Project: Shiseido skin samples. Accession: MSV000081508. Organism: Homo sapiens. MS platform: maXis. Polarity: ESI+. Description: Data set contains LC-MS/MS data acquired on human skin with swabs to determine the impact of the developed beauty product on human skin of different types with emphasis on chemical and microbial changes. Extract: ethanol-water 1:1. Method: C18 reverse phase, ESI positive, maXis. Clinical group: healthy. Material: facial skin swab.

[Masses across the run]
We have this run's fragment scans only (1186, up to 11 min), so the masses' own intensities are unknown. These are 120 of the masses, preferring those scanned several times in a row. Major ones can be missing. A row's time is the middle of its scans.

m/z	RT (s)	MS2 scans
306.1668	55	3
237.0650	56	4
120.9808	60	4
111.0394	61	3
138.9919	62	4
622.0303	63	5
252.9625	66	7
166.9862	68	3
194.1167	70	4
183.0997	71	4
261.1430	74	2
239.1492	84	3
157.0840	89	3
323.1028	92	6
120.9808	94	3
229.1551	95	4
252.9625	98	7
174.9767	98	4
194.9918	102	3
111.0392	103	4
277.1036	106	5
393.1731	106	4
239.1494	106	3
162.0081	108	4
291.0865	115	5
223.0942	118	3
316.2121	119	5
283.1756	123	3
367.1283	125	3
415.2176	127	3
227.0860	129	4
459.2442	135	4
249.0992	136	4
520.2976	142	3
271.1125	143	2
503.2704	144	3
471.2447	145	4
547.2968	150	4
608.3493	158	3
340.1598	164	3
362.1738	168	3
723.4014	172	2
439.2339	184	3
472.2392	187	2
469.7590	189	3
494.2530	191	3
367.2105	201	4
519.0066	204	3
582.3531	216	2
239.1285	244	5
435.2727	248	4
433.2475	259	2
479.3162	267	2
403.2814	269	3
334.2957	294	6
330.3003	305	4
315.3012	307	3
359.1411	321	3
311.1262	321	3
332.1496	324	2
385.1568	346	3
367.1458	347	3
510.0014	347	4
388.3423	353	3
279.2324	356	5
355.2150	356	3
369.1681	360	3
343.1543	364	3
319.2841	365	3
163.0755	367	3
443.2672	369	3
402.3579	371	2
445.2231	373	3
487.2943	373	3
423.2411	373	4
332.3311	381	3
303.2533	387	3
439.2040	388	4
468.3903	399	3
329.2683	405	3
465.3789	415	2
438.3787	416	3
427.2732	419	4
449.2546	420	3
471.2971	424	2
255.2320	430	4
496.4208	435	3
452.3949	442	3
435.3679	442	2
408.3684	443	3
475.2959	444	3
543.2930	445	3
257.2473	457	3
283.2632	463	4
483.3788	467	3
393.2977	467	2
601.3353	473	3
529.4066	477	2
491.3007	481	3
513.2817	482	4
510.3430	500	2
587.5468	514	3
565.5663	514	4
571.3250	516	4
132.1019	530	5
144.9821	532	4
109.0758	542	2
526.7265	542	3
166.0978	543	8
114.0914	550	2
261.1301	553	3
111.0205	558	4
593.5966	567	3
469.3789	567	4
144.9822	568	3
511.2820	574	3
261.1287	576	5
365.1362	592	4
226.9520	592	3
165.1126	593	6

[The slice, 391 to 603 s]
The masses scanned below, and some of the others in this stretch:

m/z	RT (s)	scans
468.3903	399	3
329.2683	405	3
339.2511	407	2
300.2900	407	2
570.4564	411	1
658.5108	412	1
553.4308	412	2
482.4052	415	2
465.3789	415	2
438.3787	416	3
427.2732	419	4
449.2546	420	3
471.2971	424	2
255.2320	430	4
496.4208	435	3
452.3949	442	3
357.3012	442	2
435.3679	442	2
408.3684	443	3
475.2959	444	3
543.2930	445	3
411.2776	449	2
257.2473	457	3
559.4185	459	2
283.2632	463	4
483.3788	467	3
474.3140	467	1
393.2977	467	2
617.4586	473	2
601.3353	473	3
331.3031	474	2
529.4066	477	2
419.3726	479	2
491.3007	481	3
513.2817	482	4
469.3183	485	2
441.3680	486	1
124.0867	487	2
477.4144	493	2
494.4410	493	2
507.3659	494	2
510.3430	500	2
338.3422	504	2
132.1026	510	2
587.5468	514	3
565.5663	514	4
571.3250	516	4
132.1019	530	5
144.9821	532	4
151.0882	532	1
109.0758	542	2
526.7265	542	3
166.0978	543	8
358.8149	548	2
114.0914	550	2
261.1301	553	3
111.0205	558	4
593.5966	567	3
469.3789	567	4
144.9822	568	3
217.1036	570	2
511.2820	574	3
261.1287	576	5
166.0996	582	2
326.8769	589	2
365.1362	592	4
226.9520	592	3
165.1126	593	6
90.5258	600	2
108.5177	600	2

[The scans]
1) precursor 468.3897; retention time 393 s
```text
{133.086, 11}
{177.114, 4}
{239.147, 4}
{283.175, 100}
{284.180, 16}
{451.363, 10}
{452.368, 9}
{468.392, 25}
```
Likely formula C24H50O7 ([M+NH4]+, ion C24H54NO7+). Likely class: Organooxygen compounds.
Assigned peaks:
  239.147: C10H23O6+
  283.175: C12H27O7+
  451.363: C24H51O7+ loss of NH3
  468.392: C24H54NO7+ precursor
Candidates for C24H50O7 [M+NH4]+, with the chance of each:
  45% Hexaethylene glycol monododecyl ether, CCCCCCCCCCCCOCCOCCOCCOCCOCCOCCO
  4% CCCCCCCCCCC(C)OCCOCCOCCOCCOCCOCCO (in silico)
  3% CCCCCCCC(CCCC)OCCOCCOCCOCCOCCOCCO
  48% not listed

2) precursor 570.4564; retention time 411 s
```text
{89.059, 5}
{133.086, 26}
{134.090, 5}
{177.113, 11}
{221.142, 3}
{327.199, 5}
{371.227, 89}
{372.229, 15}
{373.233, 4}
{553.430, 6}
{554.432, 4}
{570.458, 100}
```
Likely formula C29H60O9 ([M+NH4]+, ion C29H64NO9+).
Assigned peaks:
  89.059: C4H9O2+
  133.086: C6H13O3+
  177.113: C8H17O4+
  327.199: C14H31O8+
  371.227: C16H35O9+
  553.430: C29H61O9+ loss of NH3
  570.458: C29H64NO9+ precursor
Candidates for C29H60O9 [M+NH4]+, with the chance of each:
  23% CCCCCCCCCCCC(C)OCCOCCOCCOCCOCCOCCOCCOCCO
  6% CCCCCCCCCCCCCOCCOCCOCCOCCOCCOCCOCCOCCO
  3% CCCCCCC(CCCCCC)OCCOCCOCCOCCOCCOCCOCCOCCO (in silico)
  68% not listed

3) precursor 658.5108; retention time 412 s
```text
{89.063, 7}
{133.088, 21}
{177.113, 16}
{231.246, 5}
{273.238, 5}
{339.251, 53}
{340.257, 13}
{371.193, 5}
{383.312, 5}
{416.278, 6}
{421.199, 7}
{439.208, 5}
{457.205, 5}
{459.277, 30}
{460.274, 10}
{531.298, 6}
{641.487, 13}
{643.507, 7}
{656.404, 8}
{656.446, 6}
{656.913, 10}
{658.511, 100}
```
Tentative composition C33H72NO11+.
Assigned peaks:
  177.113: C8H17O4+
  339.251: C20H35O4+
  459.277: C20H43O11+
  460.274: C19H42NO11+
  641.487: C33H69O11+ loss of NH3
  658.511: C33H72NO11+ precursor

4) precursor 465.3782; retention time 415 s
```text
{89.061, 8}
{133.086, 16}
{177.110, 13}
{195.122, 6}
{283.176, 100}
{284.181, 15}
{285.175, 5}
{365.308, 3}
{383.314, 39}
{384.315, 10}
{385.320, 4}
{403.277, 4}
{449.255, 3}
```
Likely formula C25H52O7 ([M+H]+, ion C25H53O7+). Likely class: Organooxygen compounds.
Assigned peaks:
  195.122: C8H19O5+
  283.176: C12H27O7+
  383.314: C23H43O4+
Candidates for C25H52O7 [M+H]+, with the chance of each:
  8% CCCCCCCCCCCCCOCCOCCOCCOCCOCCOCCO
  4% CCCCCCCCC(CCCC)OCCOCCOCCOCCOCCOCCO
  4% CCCCCCCC(CCCCC)OCCOCCOCCOCCOCCOCCO
  3% CCCCCCCCCCCC(C)OCCOCCOCCOCCOCCOCCO (in silico)
  81% not listed

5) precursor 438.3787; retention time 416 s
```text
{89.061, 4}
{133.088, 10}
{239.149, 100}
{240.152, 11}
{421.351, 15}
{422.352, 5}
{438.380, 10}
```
Likely formula C23H48O6 ([M+NH4]+, ion C23H52NO6+). Likely class: Organooxygen compounds.
Assigned peaks:
  239.149: C10H23O6+
  421.351: C23H49O6+ loss of NH3
  438.380: C23H52NO6+ precursor
Candidates for C23H48O6 [M+NH4]+, with the chance of each:
  16% 2-[2-[2-[2-(2-tridecoxyethoxy)ethoxy]ethoxy]ethoxy]ethanol, CCCCCCCCCCCCCOCCOCCOCCOCCOCCO
  12% CCCCCCCCCCCC(C)OCCOCCOCCOCCOCCO (in silico)
  72% not listed

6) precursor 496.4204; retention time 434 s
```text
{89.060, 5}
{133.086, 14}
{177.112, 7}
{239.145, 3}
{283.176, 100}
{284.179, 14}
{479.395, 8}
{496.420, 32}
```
Likely formula C26H54O7 ([M+NH4]+, ion C26H58NO7+).
Assigned peaks:
  283.176: C12H27O7+
  479.395: C26H55O7+ loss of NH3
  496.420: C26H58NO7+ precursor
Candidates for C26H54O7 [M+NH4]+, with the chance of each:
  28% 3,6,9,12,15,18-Hexaoxadotriacontan-1-ol, CCCCCCCCCCCCCCOCCOCCOCCOCCOCCOCCO
  5% CCCCCCCCCCCCC(C)OCCOCCOCCOCCOCCOCCO (in silico)
  67% not listed

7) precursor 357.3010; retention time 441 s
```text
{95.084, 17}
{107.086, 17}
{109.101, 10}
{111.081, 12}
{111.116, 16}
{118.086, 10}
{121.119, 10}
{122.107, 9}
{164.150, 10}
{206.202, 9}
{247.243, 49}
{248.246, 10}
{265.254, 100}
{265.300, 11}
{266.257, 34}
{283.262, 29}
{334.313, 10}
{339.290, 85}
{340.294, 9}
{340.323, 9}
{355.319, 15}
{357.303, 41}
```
Composition C21H41O4+; not identified further.
Assigned peaks:
  107.086: C8H11+
  109.101: C8H13+
  111.081: C7H11O+
  111.116: C8H15+
  247.243: C18H31+
  265.254: C18H33O+ loss of C3H8O3
  283.262: C18H35O2+ loss of C3H6O2
  339.290: C21H39O3+ loss of H2O
  357.303: C21H41O4+ precursor

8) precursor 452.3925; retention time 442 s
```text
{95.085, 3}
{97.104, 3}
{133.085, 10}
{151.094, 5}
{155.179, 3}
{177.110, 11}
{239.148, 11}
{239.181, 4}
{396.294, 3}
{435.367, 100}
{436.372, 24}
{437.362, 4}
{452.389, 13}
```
Likely formula C24H50O6 ([M+NH4]+, ion C24H54NO6+). Likely class: Organooxygen compounds.
Assigned peaks:
  239.148: C10H23O6+
  435.367: C24H51O6+ loss of NH3
Candidates for C24H50O6 [M+NH4]+, with the chance of each:
  52% CCCCCCCCCCCCCCOCCOCCOCCOCCOCCO
  48% not listed

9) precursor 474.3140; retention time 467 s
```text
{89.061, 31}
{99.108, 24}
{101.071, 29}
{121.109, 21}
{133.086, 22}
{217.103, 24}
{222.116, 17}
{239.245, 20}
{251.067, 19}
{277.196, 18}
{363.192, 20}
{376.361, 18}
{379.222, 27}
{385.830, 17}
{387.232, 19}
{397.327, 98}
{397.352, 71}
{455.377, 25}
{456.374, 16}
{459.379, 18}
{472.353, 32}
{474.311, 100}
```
Low-mass fragments fit 101.071 C4H9N2O+, 89.061 C4H9O2+. Possible markers: 89.061 (polyethylene glycol unit).

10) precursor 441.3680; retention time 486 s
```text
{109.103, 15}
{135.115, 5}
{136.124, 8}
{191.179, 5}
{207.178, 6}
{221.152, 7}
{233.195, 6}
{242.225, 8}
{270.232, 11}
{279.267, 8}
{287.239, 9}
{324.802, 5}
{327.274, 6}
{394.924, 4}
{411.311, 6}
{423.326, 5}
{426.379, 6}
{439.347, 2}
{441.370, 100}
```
Low-mass fragments fit 109.103 C8H13+. Ranked ion formulas (unconfirmed): C25H49N2O4+ 0.13; C30H49O2+ 0.10.

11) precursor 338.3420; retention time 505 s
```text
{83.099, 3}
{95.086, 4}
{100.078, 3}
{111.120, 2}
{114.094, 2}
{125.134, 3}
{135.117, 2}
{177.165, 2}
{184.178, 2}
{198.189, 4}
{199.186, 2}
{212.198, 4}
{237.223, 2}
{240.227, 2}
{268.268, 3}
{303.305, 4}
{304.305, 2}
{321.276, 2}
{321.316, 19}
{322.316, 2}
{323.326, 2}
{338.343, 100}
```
Composition C22H44NO+; not identified further. Likely class: Fatty Acyls.
Assigned peaks:
  95.086: C7H11+
  125.134: C9H17+
  135.117: C10H15+
  177.165: C13H21+
  237.223: C16H29O+
  303.305: C22H39+ loss of H2O + NH3
  321.316: C22H41O+ loss of NH3
  338.343: C22H44NO+ precursor

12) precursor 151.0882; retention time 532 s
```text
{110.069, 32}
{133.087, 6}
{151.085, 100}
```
Tentative composition C8H11N2O+. A better scan would help confirm this.

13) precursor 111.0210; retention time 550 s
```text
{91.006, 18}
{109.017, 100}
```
Tentative composition C2H8O3P+. A better scan would help confirm this.

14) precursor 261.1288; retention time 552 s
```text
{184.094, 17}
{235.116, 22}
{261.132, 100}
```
Tentative composition C10H22NaO6+. This ion alone may not settle the call.

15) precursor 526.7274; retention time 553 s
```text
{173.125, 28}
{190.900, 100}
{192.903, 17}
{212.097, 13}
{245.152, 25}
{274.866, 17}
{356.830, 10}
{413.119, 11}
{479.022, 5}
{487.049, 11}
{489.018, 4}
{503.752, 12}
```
Reads as inorganic or metal-containing ion. A better scan would help confirm this.

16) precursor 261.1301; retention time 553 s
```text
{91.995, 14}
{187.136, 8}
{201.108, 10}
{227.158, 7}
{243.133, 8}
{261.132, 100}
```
Tentative composition C10H22NaO6+. This ion alone may not settle the call.

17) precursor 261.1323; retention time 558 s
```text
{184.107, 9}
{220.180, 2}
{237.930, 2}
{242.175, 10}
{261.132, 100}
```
Composition C10H22NaO6+; not identified further. This ion alone may not settle the call.

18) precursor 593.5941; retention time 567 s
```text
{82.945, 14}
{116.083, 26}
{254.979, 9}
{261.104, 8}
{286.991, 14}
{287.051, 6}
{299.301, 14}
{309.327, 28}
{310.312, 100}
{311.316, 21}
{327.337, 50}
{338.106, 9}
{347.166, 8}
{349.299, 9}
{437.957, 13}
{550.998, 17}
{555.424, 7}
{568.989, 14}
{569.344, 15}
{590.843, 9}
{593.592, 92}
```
Tentative composition C38H77N2O2+.
Assigned peaks:
  309.327: C20H41N2+
  310.312: C20H40NO+
  327.337: C20H43N2O+
  593.592: C38H77N2O2+ precursor
Candidates for C38H76N2O2 [M+H]+, with the chance of each:
  44% CCCCCCCCCCCCCCCCCC(=O)NCCNC(=O)CCCCCCCCCCCCCCCCC
  56% not listed

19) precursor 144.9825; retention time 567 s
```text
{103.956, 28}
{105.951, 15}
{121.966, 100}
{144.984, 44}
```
Tentative composition C5H2N2NaS+. A better scan would help confirm this. Much of the strong signal is not assigned to this ion.

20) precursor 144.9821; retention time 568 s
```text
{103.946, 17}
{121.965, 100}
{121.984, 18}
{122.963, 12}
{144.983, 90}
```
Tentative composition C2H7ClO3P+. Much of the strong signal is not assigned to this ion.

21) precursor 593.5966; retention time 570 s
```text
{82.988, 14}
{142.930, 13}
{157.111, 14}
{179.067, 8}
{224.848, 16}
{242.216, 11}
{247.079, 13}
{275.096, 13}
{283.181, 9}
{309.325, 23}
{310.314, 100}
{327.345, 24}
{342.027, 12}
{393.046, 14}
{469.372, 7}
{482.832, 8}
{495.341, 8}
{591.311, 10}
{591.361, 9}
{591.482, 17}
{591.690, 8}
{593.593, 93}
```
[M+H]+ of C38H76N2O2; a weak lead is CCCCCCCCCCCCCCCCCC(=O)NCCNC(=O)CCCCCCCCCCCCCCCCC or something close to it.

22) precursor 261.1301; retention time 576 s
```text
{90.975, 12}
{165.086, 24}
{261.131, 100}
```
Tentative composition C10H22NaO6+. This ion alone may not settle the call.

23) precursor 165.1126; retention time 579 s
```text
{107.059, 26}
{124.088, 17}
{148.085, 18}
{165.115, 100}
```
Tentative composition C8H13N4+.
Assigned peaks:
  107.059: C6H7N2+ loss of C2H6N2
  124.088: C6H10N3+ loss of C2H3N
  165.115: C8H13N4+ precursor

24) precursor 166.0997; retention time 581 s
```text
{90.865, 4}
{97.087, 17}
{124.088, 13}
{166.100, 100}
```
Likely formula C8H11N3O ([M+H]+, ion C8H12N3O+). A better scan would help confirm this.
Assigned peaks:
  124.088: C6H10N3+ loss of C2H2O

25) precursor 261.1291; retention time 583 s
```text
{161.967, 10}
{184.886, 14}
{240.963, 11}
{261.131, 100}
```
Tentative composition C10H22NaO6+. This ion alone may not settle the call.

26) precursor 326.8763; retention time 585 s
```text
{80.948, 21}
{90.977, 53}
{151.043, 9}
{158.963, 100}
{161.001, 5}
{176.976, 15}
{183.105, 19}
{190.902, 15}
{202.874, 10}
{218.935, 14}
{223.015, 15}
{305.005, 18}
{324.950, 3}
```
Reads as inorganic or metal-containing ion. A better scan would help confirm this.

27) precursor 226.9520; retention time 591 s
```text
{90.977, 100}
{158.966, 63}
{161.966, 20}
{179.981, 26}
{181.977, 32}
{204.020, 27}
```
Reads as salt cluster ion.

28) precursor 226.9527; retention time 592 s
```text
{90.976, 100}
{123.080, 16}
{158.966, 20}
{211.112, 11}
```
Reads as salt cluster ion. A better scan would help confirm this.

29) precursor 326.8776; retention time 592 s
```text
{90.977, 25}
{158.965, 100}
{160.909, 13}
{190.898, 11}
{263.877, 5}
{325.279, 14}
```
Likely salt cluster ion: C2H4O4Cl2F3Na3K+. A better scan would help confirm this.

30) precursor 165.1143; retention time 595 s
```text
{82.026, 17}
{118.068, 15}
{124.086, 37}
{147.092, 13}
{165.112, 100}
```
Composition C8H13N4+; not identified further. A better scan would help confirm this.
Assigned peaks:
  124.086: C6H10N3+ loss of C2H3N
  165.112: C8H13N4+ precursor

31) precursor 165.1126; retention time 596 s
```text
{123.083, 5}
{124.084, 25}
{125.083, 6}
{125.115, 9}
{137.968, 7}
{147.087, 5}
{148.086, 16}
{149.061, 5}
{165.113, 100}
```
Composition C8H13N4+; not identified further. A better scan would help confirm this.

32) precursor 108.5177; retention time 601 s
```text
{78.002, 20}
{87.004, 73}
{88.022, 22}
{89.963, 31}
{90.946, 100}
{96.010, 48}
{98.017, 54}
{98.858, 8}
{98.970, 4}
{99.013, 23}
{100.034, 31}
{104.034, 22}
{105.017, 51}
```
No confident match or formula.

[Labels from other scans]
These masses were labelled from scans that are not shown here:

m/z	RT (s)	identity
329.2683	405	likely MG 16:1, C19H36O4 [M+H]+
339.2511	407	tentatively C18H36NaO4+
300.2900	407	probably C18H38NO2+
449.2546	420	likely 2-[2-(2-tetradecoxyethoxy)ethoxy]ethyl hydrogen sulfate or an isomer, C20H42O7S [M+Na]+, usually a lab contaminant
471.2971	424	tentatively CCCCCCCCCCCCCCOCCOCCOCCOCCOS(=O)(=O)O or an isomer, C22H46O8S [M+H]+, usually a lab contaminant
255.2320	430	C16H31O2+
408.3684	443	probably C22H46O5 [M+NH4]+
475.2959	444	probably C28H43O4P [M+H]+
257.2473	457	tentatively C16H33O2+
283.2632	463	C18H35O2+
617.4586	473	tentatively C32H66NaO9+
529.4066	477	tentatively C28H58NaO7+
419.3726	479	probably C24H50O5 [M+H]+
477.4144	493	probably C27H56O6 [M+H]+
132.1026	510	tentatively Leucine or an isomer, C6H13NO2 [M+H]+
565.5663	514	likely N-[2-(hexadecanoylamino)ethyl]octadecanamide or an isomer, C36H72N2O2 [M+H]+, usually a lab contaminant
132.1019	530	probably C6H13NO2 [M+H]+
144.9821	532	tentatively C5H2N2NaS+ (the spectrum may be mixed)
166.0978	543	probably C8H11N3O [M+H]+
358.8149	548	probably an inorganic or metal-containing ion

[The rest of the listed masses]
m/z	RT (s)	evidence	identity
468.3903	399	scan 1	probably C24H50O7 [M+NH4]+, in a PEG-type series, so probably a contaminant
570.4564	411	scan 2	probably C29H60O9 [M+NH4]+
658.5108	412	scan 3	tentatively C33H72NO11+
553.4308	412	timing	probably [M+H]+ of the molecule that gives 570.4564 (C29H60O9)
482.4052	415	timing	probably [M+NH4]+ of the molecule that gives 465.3789 (C25H52O7)
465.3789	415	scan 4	probably C25H52O7 [M+H]+
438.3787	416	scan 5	probably C23H48O6 [M+NH4]+
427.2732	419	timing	probably [M+H]+ of the molecule that gives 449.2546 (C20H42O7S), usually a lab contaminant
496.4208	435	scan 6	probably C26H54O7 [M+NH4]+
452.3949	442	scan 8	probably C24H50O6 [M+NH4]+
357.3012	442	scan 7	C21H41O4+
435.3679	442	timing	probably [M+H]+ of the molecule that gives 452.3949 (C24H50O6)
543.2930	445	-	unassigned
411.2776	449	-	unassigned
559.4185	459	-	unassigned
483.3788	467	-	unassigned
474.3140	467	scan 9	unassigned
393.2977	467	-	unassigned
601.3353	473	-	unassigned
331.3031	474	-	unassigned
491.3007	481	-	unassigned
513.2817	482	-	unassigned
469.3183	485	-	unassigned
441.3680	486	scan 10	unassigned
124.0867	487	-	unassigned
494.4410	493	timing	probably [M+NH4]+ of the molecule that gives 477.4144 (C27H56O6)
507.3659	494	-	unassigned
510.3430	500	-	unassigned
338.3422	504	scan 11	C22H44NO+
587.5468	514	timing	probably [M+Na]+ of the molecule that gives 565.5663 (likely N-[2-(hexadecanoylamino)ethyl]octadecanamide or an isomer), usually a lab contaminant
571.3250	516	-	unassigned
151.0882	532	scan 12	tentatively C8H11N2O+
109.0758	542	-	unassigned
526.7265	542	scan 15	probably an inorganic or metal-containing ion
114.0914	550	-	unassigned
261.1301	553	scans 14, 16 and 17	tentatively C10H22NaO6+
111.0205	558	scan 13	tentatively C2H8O3P+
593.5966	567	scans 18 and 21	tentatively CCCCCCCCCCCCCCCCCC(=O)NCCNC(=O)CCCCCCCCCCCCCCCCC or an isomer, C38H76N2O2 [M+H]+, usually a lab contaminant
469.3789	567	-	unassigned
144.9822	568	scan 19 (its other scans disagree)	tentatively C5H2N2NaS+ (the spectrum may be mixed)
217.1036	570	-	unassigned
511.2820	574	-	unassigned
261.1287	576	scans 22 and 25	tentatively C10H22NaO6+
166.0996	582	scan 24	probably C8H11N3O [M+H]+
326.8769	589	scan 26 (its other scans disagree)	probably an inorganic or metal-containing ion
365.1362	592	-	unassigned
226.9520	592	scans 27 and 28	probably a salt cluster ion
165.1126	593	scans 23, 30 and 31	tentatively C8H13N4+
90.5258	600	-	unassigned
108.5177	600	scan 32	unassigned

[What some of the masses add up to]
- At 411 s, 2 masses probably come from one molecule, C29H60O9: 570.4564 [M+NH4]+ and 553.4308 [M+H]+.
- At 415 s, 2 masses probably come from one molecule, C25H52O7: 465.3789 [M+H]+ and 482.4052 [M+NH4]+.
- At 420 s, 2 masses probably come from one molecule, likely 2-[2-(2-tetradecoxyethoxy)ethoxy]ethyl hydrogen sulfate or an isomer (C20H42O7S), usually a lab contaminant: 449.2546 [M+Na]+ and 427.2732 [M+H]+.
- At 442 s, 2 masses probably come from one molecule, C24H50O6: 452.3949 [M+NH4]+ and 435.3679 [M+H]+.
- At 493 s, 2 masses probably come from one molecule, C27H56O6: 477.4144 [M+H]+ and 494.4410 [M+NH4]+.
- At 514 s, 2 masses probably come from one molecule, likely N-[2-(hexadecanoylamino)ethyl]octadecanamide or an isomer (C36H72N2O2), usually a lab contaminant: 565.5663 [M+H]+ and 587.5468 [M+Na]+.